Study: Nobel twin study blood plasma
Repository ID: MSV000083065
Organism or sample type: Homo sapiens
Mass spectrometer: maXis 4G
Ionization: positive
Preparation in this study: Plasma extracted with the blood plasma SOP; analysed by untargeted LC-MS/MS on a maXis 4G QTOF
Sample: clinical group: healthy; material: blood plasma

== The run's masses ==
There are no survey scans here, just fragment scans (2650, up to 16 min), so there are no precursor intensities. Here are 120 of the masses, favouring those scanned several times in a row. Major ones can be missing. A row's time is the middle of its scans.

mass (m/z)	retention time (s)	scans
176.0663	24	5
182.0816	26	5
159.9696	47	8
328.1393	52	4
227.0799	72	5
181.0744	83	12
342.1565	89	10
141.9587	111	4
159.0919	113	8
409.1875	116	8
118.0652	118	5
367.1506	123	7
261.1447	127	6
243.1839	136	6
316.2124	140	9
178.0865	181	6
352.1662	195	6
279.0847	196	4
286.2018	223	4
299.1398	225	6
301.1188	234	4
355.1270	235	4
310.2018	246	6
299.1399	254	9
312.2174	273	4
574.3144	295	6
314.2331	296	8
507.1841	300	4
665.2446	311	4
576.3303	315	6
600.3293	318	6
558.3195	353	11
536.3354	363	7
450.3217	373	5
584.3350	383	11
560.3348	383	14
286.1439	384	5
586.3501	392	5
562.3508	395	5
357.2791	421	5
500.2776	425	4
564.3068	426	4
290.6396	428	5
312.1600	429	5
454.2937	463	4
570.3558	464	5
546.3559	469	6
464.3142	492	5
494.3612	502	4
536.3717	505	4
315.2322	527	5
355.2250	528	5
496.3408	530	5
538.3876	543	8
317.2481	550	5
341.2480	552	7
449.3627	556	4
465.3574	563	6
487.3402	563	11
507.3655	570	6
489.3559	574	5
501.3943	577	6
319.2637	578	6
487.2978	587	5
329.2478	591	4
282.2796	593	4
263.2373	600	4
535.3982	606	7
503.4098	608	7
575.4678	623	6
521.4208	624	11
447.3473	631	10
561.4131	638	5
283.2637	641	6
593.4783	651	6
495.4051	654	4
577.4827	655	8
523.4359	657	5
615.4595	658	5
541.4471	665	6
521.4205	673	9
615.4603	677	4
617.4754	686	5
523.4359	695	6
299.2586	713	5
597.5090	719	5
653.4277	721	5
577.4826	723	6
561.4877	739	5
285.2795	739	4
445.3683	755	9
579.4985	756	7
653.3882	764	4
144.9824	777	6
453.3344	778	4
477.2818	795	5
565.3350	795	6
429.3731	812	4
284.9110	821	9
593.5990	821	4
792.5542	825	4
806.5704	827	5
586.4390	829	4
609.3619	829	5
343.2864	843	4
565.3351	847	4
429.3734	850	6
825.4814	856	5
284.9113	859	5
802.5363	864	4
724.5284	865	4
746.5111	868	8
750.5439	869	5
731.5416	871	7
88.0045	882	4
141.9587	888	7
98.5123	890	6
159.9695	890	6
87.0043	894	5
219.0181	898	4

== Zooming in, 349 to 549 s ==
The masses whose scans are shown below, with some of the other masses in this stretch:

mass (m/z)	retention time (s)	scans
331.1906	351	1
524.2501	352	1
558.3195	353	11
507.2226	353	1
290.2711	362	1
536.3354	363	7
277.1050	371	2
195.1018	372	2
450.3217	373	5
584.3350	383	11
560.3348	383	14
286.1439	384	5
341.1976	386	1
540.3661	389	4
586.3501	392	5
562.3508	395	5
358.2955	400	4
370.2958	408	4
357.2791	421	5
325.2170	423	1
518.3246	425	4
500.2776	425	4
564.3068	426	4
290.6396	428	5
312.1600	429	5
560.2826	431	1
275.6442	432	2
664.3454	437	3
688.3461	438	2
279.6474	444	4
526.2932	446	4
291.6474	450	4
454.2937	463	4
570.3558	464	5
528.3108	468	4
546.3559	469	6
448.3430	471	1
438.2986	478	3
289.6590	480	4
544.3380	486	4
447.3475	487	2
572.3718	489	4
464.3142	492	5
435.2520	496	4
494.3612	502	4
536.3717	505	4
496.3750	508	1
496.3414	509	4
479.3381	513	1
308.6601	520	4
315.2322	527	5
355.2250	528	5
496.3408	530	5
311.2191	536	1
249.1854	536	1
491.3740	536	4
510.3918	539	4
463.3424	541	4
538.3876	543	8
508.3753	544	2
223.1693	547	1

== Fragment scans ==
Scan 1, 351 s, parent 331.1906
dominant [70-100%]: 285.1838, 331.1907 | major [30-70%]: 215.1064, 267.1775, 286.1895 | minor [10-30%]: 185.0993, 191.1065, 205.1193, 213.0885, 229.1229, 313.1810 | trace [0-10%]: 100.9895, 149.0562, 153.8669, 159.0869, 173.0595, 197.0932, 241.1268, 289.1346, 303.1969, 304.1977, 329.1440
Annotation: [M+H]+ of C20H26O4; best candidate, uncertain: Carnosol, CC(C)c1cc2c(c(O)c1O)C13CCCC(C)(C)C1CC2OC3=O.

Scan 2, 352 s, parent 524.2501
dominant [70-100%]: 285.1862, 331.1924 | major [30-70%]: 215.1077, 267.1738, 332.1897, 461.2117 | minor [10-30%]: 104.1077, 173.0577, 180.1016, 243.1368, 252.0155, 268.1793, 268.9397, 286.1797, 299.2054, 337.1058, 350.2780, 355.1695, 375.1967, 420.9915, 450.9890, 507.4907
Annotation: Ion formula C26H38NO10+; adduct and structure open.

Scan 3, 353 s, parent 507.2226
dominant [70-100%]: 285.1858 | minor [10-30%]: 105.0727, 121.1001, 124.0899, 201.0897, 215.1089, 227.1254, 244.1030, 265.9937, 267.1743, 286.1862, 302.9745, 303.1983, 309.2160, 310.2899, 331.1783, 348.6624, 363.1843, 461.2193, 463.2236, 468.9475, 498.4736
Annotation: Ion formula C26H35O10+; adduct and structure open. This scan alone may not settle the call. Much of the strong signal is not assigned to this ion.

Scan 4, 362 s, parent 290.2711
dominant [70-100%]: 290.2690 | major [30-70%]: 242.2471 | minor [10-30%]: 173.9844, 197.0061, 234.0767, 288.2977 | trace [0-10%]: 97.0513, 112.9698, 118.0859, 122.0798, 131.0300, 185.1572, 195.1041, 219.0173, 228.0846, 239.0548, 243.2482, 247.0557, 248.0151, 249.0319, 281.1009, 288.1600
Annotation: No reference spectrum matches. Formula: undetermined.

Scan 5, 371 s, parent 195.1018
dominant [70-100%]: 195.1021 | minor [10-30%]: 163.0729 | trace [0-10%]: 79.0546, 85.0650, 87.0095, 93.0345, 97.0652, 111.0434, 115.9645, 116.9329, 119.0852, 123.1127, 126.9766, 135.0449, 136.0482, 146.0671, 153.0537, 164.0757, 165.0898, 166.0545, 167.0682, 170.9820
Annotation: Best ion formula, uncertain: C11H15O3+.

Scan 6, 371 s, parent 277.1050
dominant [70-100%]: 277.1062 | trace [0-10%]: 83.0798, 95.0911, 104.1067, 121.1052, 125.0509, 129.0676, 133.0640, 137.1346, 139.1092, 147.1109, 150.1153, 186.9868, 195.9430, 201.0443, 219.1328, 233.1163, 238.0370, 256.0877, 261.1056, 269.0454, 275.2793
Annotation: Best ion formula, uncertain: C13H18NaO5+. This ion alone may not settle the call.

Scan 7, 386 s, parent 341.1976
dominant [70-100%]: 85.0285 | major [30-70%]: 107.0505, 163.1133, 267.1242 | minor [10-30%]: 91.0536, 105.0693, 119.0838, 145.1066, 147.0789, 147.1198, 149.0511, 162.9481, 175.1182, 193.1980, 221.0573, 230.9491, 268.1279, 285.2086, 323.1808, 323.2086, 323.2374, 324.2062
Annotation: Best ion formula, uncertain: C18H29O6+. This scan alone may not settle the call.

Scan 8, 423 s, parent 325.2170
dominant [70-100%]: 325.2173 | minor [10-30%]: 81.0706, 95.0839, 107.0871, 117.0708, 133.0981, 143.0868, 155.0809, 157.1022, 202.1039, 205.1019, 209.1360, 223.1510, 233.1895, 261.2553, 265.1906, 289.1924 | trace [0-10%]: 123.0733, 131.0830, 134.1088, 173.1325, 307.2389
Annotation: Best ion formula, uncertain: C22H29O2+.

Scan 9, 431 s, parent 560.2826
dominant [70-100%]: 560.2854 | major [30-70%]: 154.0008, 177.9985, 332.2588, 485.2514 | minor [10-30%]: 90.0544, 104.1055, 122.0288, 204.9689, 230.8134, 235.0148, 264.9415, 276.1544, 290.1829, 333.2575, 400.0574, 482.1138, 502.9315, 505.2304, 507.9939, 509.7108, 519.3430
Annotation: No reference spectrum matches. Formula: undetermined. Losses from the precursor: C2H5NO2 to 485.2514.

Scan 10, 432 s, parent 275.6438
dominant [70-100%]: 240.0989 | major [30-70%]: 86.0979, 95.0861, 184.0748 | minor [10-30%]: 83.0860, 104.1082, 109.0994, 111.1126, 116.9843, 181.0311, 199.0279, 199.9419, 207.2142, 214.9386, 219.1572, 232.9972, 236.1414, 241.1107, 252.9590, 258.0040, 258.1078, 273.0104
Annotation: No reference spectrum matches. Formula: undetermined.

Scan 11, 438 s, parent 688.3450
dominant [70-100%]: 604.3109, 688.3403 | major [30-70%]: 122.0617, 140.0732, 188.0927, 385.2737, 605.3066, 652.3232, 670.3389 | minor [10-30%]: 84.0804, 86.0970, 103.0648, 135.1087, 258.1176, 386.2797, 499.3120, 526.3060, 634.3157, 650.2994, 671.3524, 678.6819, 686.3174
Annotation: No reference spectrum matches. Formula: undetermined. Losses from the precursor: 2 H2O to 652.3232. Small ions: 86.0970 C5H12N+, 84.0804 C5H10N+.

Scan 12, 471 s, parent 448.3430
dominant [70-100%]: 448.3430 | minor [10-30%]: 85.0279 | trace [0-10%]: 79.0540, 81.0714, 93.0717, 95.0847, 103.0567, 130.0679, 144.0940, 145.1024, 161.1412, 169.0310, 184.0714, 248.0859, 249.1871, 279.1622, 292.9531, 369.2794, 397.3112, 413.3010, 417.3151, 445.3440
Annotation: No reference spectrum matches. Formula: undetermined. Small ions: 85.0279 C4H5O2+, 79.0540 C6H7+.

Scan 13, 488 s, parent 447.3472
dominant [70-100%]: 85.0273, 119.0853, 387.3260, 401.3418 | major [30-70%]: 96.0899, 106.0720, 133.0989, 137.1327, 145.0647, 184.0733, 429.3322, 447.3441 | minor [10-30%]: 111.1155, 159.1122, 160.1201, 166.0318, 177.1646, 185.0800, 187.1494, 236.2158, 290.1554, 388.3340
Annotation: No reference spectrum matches. Formula: undetermined. Losses from the precursor: CH2O2 to 401.3418, C2H4O2 to 387.3260. Small ions: 137.1327 C10H17+, 119.0853 C9H11+.

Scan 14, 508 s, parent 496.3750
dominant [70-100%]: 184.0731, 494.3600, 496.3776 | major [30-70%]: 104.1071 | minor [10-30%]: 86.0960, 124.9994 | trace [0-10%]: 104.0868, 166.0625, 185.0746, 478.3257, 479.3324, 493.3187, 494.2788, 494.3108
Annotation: Likely the lipid LPC O-17:0 (C25H54NO6P, [M+H]+). (p = 0.73).
Assigned peaks: 86.0960 = C5H12N+; 104.1071 = C5H14NO+; 124.9994 = C2H6O4P+; 166.0625 = C5H13NO3P+; 184.0731 = C5H15NO4P+; 496.3776 = C25H55NO6P+ (precursor)

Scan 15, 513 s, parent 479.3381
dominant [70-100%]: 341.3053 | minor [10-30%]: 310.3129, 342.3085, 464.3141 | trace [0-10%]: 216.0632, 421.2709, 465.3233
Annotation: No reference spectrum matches. Ranked ion formulas (unconfirmed): C28H47O6+, score 0.80; C29H43N4O2+, score 0.10. The first would be C28H46O6 as [M+H]+. Assuming C28H47O6+: peaks explained: 465.3233 C27H45O6+, 341.3053 C21H41O3+.

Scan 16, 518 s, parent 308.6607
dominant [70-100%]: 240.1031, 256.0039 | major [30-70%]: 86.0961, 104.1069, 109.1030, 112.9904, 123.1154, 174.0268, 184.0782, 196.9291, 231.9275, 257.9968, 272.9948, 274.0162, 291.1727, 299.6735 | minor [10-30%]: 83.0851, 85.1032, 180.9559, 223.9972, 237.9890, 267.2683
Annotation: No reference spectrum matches. Formula: undetermined. Small ions: 104.1069 C5H14NO+, 86.0961 C5H12N+, 83.0851 C6H11+.

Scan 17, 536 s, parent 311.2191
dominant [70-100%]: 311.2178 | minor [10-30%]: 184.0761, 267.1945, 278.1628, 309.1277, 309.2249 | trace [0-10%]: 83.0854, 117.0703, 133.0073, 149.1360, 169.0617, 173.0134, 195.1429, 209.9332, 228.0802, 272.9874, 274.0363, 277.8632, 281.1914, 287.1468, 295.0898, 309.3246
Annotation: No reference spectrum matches. Formula: undetermined. Small ions: 83.0854 C6H11+.

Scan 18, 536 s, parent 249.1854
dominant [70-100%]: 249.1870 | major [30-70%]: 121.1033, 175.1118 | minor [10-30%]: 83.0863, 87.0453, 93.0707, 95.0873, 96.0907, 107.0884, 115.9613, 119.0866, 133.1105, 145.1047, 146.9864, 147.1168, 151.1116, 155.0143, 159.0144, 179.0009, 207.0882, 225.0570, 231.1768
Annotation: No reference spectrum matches. Formula: undetermined. Small ions: 151.1116 C10H15O+, 147.1168 C11H15+.

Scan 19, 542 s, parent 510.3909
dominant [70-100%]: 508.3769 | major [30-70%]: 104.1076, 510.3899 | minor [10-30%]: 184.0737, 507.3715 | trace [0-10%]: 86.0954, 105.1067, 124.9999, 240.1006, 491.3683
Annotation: Ion formula C26H57NO6P+; adduct and structure open.

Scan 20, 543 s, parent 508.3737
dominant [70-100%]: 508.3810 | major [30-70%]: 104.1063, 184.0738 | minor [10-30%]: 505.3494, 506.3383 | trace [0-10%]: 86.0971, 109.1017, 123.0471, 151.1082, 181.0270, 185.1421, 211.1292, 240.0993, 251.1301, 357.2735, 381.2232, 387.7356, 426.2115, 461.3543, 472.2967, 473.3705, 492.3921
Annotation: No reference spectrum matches. Formula: undetermined. Small ions: 151.1082 C5H15N2O3+, 109.1017 C8H13+, 86.0971 C5H12N+.

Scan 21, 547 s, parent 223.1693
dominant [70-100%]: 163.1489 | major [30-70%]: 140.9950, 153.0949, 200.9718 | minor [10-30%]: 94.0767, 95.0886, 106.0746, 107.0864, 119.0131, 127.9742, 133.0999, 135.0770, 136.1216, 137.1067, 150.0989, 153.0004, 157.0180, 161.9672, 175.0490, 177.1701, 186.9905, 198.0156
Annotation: Best ion formula, uncertain: C14H23O2+. Much of the strong signal is not assigned to this ion.

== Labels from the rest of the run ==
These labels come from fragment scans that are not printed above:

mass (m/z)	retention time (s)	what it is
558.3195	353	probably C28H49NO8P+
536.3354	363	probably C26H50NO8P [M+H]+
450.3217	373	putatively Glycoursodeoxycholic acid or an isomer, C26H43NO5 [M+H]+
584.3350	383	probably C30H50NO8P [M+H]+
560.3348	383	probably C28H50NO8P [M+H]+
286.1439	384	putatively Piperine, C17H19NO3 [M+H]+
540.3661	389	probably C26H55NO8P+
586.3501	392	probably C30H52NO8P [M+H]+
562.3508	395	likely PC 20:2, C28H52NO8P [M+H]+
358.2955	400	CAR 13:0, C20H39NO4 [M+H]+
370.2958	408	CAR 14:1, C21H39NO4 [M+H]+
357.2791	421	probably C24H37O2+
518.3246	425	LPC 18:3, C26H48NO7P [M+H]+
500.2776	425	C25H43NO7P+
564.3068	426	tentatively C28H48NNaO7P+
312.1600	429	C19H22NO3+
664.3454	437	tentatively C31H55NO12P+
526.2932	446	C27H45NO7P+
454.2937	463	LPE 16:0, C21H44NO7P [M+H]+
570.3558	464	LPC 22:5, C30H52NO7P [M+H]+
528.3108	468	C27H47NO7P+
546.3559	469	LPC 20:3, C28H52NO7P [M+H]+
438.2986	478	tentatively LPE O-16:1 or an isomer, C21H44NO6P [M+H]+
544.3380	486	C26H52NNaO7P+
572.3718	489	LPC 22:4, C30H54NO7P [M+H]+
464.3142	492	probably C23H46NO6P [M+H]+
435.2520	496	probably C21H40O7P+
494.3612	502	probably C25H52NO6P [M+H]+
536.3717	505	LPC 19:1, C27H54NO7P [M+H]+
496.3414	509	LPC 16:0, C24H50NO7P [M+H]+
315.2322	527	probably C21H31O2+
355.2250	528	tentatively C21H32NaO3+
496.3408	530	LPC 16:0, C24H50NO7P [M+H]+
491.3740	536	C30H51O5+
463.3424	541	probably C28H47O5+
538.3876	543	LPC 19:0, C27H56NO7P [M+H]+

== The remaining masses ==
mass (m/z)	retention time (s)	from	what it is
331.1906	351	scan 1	tentatively Carnosol, C20H26O4 [M+H]+
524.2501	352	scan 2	probably C26H38NO10+
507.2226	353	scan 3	probably C26H35O10+ (the spectrum may be mixed)
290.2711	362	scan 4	unlabelled
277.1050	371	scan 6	tentatively C13H18NaO5+
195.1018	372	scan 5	tentatively C11H15O3+
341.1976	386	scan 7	tentatively C18H29O6+
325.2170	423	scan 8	tentatively C22H29O2+
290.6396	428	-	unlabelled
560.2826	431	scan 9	unlabelled
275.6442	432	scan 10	unlabelled
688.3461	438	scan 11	unlabelled
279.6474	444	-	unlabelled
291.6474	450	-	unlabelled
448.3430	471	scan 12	unlabelled
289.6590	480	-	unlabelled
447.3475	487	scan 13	unlabelled
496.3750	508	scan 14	likely LPC O-17:0, C25H54NO6P [M+H]+
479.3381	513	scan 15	unlabelled
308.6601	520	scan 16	unlabelled
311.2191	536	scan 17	unlabelled
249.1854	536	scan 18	unlabelled
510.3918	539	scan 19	probably C26H57NO6P+
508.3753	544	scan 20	unlabelled
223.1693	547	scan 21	tentatively C14H23O2+ (the spectrum may be mixed)